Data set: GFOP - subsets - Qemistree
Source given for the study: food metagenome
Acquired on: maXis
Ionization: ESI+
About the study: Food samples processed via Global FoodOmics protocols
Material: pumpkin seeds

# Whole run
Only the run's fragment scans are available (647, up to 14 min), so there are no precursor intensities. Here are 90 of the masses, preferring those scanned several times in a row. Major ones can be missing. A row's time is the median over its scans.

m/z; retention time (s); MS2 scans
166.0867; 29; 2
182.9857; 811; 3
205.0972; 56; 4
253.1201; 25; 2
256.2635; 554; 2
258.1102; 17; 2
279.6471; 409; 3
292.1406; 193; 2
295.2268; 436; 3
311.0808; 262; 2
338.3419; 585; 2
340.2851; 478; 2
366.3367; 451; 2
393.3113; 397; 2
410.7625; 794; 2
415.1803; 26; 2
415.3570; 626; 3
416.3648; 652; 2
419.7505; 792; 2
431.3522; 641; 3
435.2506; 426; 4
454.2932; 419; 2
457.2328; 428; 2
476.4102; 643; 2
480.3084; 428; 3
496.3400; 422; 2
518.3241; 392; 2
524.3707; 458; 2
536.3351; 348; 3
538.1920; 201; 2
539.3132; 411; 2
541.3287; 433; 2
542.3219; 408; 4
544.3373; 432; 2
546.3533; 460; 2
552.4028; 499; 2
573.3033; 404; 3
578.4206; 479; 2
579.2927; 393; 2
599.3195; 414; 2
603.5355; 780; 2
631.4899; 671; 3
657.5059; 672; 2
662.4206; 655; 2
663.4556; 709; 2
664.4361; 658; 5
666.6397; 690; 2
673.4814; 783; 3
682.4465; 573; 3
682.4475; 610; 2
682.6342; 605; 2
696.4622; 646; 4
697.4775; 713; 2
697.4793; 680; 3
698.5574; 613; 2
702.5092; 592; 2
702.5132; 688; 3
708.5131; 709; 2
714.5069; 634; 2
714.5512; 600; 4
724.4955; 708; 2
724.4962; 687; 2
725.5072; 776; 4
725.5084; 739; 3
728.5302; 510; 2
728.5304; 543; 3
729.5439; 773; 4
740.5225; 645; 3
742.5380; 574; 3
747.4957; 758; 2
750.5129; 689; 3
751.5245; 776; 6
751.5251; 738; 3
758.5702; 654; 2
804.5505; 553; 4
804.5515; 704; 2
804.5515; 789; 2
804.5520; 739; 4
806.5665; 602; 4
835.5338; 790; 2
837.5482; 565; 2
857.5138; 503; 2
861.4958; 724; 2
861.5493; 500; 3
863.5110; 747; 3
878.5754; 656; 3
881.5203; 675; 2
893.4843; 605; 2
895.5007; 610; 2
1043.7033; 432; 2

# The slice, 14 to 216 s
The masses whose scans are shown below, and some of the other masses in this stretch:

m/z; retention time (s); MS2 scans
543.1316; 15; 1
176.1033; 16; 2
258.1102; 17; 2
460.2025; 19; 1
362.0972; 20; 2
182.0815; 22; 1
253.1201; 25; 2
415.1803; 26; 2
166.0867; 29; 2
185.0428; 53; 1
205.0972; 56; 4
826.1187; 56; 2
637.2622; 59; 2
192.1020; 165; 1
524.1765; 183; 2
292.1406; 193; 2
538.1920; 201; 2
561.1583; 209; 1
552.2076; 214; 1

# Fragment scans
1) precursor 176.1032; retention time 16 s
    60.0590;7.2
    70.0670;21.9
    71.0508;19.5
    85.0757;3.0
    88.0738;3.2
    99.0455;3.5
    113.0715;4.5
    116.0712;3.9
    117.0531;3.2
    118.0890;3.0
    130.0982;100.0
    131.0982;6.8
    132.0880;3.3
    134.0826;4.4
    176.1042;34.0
Likely Citrulline, NC(=O)NCCCC(N)C(=O)O (C6H13N3O3, [M+H]+). This scan alone may not settle the call. (p = 0.88).
Fragment ions:
- 113.0715 C5H9N2O+ (loss of CH5NO2)
- 130.0982 C5H12N3O+ (loss of CH2O2)
- 134.0826 C5H12NO3+ (loss of CH2N2)
- 176.1042 C6H14N3O3+ precursor
Structure candidates for C6H13N3O3 [M+H]+, most likely first:
- Citrulline, NC(=O)NCCCC(N)C(=O)O (0.88)
- other (0.12)

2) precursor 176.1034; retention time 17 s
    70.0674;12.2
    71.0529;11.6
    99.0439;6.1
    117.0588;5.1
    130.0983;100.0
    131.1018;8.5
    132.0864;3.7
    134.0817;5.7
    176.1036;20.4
[M+H]+ of C6H13N3O3; best candidate, uncertain: 5-Guanidino-2-hydroxypentanoic acid, N=C(N)NCCCC(O)C(=O)O. (p = 0.59).
Fragment ions:
- 99.0439 C5H7O2+ (loss of CH7N3O)
- 130.0983 C5H12N3O+ (loss of CH2O2)
- 134.0817 C5H12NO3+ (loss of CH2N2)
- 176.1036 C6H14N3O3+ precursor
Structure candidates for C6H13N3O3 [M+H]+, most likely first:
- 5-Guanidino-2-hydroxypentanoic acid, N=C(N)NCCCC(O)C(=O)O (0.59)
- other (0.41)

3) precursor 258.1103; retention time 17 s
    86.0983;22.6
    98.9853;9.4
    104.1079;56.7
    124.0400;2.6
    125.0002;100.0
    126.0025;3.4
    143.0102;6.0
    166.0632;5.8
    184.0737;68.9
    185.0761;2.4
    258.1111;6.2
Glycero-3-phosphocholine, C8H20NO6P, [M+H]+, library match (level 2). SMILES C[N+](C)(C)CCOP(=O)([O-])OCC(O)CO.
Fragment ions:
- 98.9853 H4O4P+
- 104.1079 C5H14NO+ choline
- 125.0002 C2H6O4P+
- 166.0632 C5H13NO3P+ (*P(=O)([O-])OCC[N+](C)(C)C)
- 184.0737 C5H15NO4P+ phosphocholine head group
- 258.1111 C8H21NO6P+ precursor

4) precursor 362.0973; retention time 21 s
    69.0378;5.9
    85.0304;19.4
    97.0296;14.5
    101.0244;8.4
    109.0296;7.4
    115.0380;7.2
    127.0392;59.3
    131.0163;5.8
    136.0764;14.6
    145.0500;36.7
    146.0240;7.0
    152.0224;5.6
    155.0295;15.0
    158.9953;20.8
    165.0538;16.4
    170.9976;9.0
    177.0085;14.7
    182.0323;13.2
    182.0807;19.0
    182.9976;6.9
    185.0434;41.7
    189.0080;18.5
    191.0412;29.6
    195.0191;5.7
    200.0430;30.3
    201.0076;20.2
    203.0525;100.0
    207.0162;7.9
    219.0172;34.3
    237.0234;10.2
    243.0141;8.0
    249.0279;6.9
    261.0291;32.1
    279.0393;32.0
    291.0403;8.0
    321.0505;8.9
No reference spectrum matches. No confident formula. Fragments with one fitting formula: 145.0500 C6H9O4+, 136.0764 C8H10NO+, 127.0392 C6H7O3+.

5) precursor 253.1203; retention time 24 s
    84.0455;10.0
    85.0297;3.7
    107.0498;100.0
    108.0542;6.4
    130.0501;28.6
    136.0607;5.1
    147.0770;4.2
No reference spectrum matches. No confident formula. Fragments with one fitting formula: 130.0501 C5H8NO3+, 107.0498 C7H7O+.

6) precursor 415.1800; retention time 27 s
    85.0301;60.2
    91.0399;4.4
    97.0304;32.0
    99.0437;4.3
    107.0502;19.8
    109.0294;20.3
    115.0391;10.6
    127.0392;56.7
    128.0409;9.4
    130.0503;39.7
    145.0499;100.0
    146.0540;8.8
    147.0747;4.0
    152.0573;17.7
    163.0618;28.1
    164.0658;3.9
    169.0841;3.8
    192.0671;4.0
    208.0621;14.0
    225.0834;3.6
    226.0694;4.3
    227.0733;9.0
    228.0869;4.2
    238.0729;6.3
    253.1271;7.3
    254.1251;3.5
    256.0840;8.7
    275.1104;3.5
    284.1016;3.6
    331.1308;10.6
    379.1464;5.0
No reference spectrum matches. No confident formula. Fragments with one fitting formula: 163.0618 C7H7N4O+, 130.0503 C5H8NO3+, 127.0392 C6H7O3+, 115.0391 C5H7O3+, 109.0294 C6H5O2+.

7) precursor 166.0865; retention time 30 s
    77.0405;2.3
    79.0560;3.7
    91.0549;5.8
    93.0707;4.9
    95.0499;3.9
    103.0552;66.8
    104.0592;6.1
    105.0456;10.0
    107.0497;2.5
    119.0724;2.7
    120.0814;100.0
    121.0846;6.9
Level 2: Phenylalanine | C9H11NO2 | [M+H]+ | c1ccccc1CC(N)C(=O)O.
Fragment ions:
- 91.0549 C7H7+ benzyl/tropylium
- 93.0707 C7H9+ (*Cc1ccccc1)
- 95.0499 C6H7O+ (loss of C3H5NO)
- 103.0552 C8H7+ (loss of CH5NO2)
- 120.0814 C8H10N+ phenylalanine immonium

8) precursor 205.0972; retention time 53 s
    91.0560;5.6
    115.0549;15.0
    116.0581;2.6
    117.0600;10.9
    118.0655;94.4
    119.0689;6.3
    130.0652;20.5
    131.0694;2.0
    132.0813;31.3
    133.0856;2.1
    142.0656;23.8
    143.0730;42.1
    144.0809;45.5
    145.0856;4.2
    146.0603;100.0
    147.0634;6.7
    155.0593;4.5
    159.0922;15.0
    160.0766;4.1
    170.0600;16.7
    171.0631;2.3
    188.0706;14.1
Level 2: Tryptophan | C11H12N2O2 | [M+H]+ | NC(Cc1c[nH]c2ccccc12)C(=O)O.
Fragment ions:
- 115.0549 C9H7+ (loss of C2H6N2O2)
- 118.0655 C8H8N+ (*c1c[nH]c2ccccc12)
- 130.0652 C9H8N+ indolylmethyl (quinolinium)
- 132.0813 C9H10N+ (*Cc1c[nH]c2ccccc12)
- 142.0656 C10H8N+ (loss of CH5NO2)
- 143.0730 C10H9N+•
- 144.0809 C10H10N+ (loss of CH3NO2)
- 146.0603 C9H8NO+ (loss of C2H5NO)
- 159.0922 C10H11N2+ tryptophan immonium
- 170.0600 C11H8NO+ (loss of H2O + NH3)
- 188.0706 C11H10NO2+ (loss of NH3)

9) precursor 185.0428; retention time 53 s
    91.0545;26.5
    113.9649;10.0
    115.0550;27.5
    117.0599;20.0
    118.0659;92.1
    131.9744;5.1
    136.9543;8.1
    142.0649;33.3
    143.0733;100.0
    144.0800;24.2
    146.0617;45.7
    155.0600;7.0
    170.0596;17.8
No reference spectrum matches. No confident formula.

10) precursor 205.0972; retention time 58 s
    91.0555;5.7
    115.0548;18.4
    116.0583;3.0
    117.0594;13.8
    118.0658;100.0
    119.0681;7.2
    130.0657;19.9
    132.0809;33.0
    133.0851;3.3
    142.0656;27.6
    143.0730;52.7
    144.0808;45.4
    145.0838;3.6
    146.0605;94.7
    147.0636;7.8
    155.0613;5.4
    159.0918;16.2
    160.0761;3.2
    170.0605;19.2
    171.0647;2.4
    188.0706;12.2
Tryptophan, C11H12N2O2, [M+H]+, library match (level 2). SMILES NC(Cc1c[nH]c2ccccc12)C(=O)O.
Fragment ions:
- 91.0555 C7H7+
- 115.0548 C9H7+ (loss of C2H6N2O2)
- 118.0658 C8H8N+ (*c1c[nH]c2ccccc12)
- 130.0657 C9H8N+ indolylmethyl (quinolinium)
- 132.0809 C9H10N+ (*Cc1c[nH]c2ccccc12)
- 142.0656 C10H8N+ (loss of CH5NO2)
- 143.0730 C10H9N+•
- 144.0808 C10H10N+ (loss of CH3NO2)
- 146.0605 C9H8NO+ (loss of C2H5NO)
- 159.0918 C10H11N2+ tryptophan immonium
- 170.0605 C11H8NO+ (loss of H2O + NH3)
- 188.0706 C11H10NO2+ (loss of NH3)

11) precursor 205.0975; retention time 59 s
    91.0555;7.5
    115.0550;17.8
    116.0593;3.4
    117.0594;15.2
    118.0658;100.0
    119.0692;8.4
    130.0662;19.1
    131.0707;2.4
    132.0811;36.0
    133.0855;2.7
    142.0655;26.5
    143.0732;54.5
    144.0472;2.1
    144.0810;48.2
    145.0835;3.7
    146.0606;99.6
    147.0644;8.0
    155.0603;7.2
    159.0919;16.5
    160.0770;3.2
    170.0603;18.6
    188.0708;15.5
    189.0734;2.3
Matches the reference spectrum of Tryptophan. Formula C11H12N2O2, ion [M+H]+, structure NC(Cc1c[nH]c2ccccc12)C(=O)O.
Fragment ions:
- 91.0555 C7H7+
- 115.0550 C9H7+ (loss of C2H6N2O2)
- 118.0658 C8H8N+ (*c1c[nH]c2ccccc12)
- 130.0662 C9H8N+ indolylmethyl (quinolinium)
- 132.0811 C9H10N+ (*Cc1c[nH]c2ccccc12)
- 142.0655 C10H8N+ (loss of CH5NO2)
- 143.0732 C10H9N+•
- 144.0810 C10H10N+ (loss of CH3NO2)
- 146.0606 C9H8NO+ (loss of C2H5NO)
- 159.0919 C10H11N2+ tryptophan immonium
- 170.0603 C11H8NO+ (loss of H2O + NH3)
- 188.0708 C11H10NO2+ (loss of NH3)

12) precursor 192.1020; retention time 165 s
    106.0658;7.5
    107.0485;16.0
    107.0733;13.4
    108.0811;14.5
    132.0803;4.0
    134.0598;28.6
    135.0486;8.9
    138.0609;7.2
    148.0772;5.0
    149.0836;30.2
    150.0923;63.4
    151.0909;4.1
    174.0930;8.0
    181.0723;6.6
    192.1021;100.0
Composition C11H14NO2+; not identified further. (p = 1.00). Likely class: Pyridines and derivatives.
Fragment ions:
- 106.0658 C7H8N+ (loss of C4H6O2)
- 107.0733 C7H9N+•
- 108.0811 C7H10N+ (loss of C4H4O2)
- 134.0598 C8H8NO+ (loss of C3H6O)
- 148.0772 C9H10NO+ (loss of C2H4O)
- 149.0836 C9H11NO+•
- 150.0923 C9H12NO+ (loss of C2H2O)
- 174.0930 C11H12NO+ (loss of H2O)
- 192.1021 C11H14NO2+ precursor

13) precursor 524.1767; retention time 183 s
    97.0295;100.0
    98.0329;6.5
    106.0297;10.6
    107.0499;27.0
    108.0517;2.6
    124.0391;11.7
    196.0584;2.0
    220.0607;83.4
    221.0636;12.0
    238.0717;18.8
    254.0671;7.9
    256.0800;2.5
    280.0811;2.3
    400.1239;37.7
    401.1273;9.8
Ion C24H30NO12+, likely [M+H]+ of C24H29NO12; structure open. (p = 0.93).
Fragment ions:
- 97.0295 C5H5O2+
- 106.0297 C6H4NO+
- 107.0499 C7H7O+
- 124.0391 C6H6NO2+
- 220.0607 C11H10NO4+
- 238.0717 C11H12NO5+
- 254.0671 C11H12NO6+
Structure candidates for C24H29NO12 [M+H]+, most likely first:
- O=C(OCC1(O)COC(OC2C(Oc3ccc(CO)cc3)OC(CO)C(O)C2O)C1O)c1cccnc1 (0.45)
- O=C(OCC1(O)COC(OC2C(Oc3ccc(CO)cc3)OC(CO)C(O)C2O)C1O)c1ccccn1 (0.04)
- other (0.51)

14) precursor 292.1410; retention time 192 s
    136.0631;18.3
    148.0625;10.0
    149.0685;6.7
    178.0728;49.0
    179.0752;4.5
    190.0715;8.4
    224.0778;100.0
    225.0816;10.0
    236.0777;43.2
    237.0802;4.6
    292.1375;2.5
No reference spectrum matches. Ranked ion formulas (unconfirmed): C13H26NO2S2+ 0.24. Fragments with one fitting formula: 148.0625 C6H6N5+.

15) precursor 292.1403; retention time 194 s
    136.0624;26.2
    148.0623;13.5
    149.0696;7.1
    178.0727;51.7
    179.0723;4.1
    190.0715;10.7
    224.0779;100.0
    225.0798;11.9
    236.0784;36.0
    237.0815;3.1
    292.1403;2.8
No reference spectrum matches. Ranked ion formulas (unconfirmed): C13H26NO2S2+ 0.13. Neutral losses: C4H8 to 236.0784, C5H8 to 224.0779. Fragments with one fitting formula: 148.0623 C6H6N5+, 136.0624 C5H6N5+.

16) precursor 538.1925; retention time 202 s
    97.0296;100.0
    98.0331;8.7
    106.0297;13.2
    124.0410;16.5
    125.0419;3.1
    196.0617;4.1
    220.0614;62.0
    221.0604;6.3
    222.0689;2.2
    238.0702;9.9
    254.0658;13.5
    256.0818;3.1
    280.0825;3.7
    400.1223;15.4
[M+H]+ of C25H31NO12; a weak lead is O=C(OCC1(O)COC(OC2C(Oc3ccc(CCO)cc3)OC(CO)C(O)C2O)C1O)c1cccnc1 or something close to it. (p = 0.56).
Fragment ions:
- 97.0296 C5H5O2+
- 106.0297 C6H4NO+
- 196.0617 C9H10NO4+
- 220.0614 C11H10NO4+
- 221.0604 C15H9O2+

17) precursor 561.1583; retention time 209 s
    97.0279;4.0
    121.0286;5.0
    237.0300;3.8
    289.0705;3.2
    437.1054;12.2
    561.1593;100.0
Ion C25H30NaO13+, likely [M+Na]+ of C25H30O13; structure open.

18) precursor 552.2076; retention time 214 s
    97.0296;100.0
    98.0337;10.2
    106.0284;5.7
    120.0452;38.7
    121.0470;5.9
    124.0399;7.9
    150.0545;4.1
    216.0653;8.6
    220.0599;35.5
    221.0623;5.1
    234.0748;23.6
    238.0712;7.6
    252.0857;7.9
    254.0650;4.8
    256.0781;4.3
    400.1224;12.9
[M+H]+ of C26H33NO12; a weak lead is Nc1ccc(C(=O)OCC2(O)COC(OC3C(Oc4ccc(CCO)cc4)OC(CO)C(O)C3O)C2O)cc1 or something close to it. (p = 0.63).
Fragment ions:
- 97.0296 C5H5O2+
- 106.0284 C6H4NO+
- 120.0452 C7H6NO+
- 124.0399 C6H6NO2+
- 238.0712 C11H12NO5+

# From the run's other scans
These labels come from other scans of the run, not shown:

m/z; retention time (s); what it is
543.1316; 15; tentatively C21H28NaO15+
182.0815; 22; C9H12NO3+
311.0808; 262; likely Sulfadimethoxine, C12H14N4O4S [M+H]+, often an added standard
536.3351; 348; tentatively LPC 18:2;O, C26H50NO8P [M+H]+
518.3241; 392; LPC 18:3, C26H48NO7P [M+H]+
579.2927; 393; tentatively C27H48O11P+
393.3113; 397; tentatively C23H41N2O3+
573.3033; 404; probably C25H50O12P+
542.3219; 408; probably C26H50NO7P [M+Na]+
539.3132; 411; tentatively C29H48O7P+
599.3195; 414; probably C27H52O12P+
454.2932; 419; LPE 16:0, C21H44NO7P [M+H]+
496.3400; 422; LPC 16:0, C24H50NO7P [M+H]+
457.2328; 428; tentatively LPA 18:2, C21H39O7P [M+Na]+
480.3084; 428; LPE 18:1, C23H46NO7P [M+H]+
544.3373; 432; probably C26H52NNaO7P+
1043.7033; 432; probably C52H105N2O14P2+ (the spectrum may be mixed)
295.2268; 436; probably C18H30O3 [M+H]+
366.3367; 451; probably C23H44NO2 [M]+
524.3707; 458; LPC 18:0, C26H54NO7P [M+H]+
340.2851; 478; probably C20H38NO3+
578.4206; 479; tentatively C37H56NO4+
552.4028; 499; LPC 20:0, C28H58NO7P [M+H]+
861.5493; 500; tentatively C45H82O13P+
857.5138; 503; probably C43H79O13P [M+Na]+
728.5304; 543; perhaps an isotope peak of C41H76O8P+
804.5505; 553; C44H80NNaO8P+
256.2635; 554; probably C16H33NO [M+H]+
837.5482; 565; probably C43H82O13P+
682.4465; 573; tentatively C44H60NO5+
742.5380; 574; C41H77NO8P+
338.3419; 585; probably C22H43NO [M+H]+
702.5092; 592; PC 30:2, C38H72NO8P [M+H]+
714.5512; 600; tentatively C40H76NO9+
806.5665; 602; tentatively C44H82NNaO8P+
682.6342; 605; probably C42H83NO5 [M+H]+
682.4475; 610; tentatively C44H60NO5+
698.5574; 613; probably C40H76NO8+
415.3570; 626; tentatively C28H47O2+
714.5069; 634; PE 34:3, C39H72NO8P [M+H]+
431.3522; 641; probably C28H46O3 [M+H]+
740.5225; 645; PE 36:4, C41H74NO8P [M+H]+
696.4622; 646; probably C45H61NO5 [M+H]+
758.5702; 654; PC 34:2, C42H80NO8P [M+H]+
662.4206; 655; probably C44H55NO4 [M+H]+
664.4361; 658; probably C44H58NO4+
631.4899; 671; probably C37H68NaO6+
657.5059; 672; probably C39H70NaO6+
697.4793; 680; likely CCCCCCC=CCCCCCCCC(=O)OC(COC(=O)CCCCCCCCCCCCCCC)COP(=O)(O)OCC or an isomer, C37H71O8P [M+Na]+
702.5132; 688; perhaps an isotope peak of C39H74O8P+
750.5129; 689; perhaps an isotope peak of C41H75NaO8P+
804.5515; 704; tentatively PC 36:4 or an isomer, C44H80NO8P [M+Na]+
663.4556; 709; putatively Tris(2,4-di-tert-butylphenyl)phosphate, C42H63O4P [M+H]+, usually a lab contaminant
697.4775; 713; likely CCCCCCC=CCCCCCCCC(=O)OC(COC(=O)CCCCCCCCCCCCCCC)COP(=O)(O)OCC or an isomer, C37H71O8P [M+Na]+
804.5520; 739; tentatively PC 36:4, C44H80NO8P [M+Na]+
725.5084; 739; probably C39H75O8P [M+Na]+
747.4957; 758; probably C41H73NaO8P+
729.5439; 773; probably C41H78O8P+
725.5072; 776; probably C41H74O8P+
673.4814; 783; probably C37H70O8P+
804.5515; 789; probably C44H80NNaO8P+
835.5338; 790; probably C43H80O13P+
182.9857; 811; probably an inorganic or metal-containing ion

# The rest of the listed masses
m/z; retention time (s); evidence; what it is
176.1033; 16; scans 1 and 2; likely Citrulline, C6H13N3O3 [M+H]+
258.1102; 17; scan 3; putatively Glycero-3-phosphocholine, C8H20NO6P [M+H]+
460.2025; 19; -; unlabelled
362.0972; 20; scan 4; unlabelled
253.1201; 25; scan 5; unlabelled
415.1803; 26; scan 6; unlabelled
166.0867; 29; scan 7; putatively Phenylalanine, C9H11NO2 [M+H]+
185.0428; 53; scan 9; unlabelled
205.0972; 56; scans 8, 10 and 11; putatively Tryptophan, C11H12N2O2 [M+H]+
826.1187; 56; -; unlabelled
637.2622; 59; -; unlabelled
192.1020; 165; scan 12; C11H14NO2+
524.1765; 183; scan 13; probably C24H29NO12 [M+H]+
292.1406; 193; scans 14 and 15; unlabelled
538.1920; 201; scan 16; tentatively O=C(OCC1(O)COC(OC2C(Oc3ccc(CCO)cc3)OC(CO)C(O)C2O)C1O)c1cccnc1 or an isomer, C25H31NO12 [M+H]+
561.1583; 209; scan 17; probably C25H30O13 [M+Na]+
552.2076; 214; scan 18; tentatively Nc1ccc(C(=O)OCC2(O)COC(OC3C(Oc4ccc(CCO)cc4)OC(CO)C(O)C3O)C2O)cc1 or an isomer, C26H33NO12 [M+H]+
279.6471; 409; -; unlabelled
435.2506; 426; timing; probably [M+H]+ of the molecule that gives 457.2328 (tentatively LPA 18:2)
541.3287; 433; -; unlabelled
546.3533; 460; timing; probably [M+Na]+ of the molecule that gives 524.3707 (LPC 18:0)
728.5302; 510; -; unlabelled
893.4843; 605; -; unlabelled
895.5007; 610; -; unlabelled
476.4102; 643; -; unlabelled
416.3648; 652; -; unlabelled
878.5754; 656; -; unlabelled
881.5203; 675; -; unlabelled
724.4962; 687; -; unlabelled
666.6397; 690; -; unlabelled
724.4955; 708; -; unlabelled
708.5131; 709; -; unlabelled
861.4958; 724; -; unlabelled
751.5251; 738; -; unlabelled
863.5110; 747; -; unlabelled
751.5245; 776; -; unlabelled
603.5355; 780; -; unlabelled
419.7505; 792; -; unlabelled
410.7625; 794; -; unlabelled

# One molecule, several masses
- At 428 s, 2 masses probably come from one molecule, tentatively LPA 18:2 (C21H39O7P): 457.2328 [M+Na]+ and 435.2506 [M+H]+.
- At 458 s, 2 masses probably come from one molecule, LPC 18:0 (C26H54NO7P): 524.3707 [M+H]+ and 546.3533 [M+Na]+.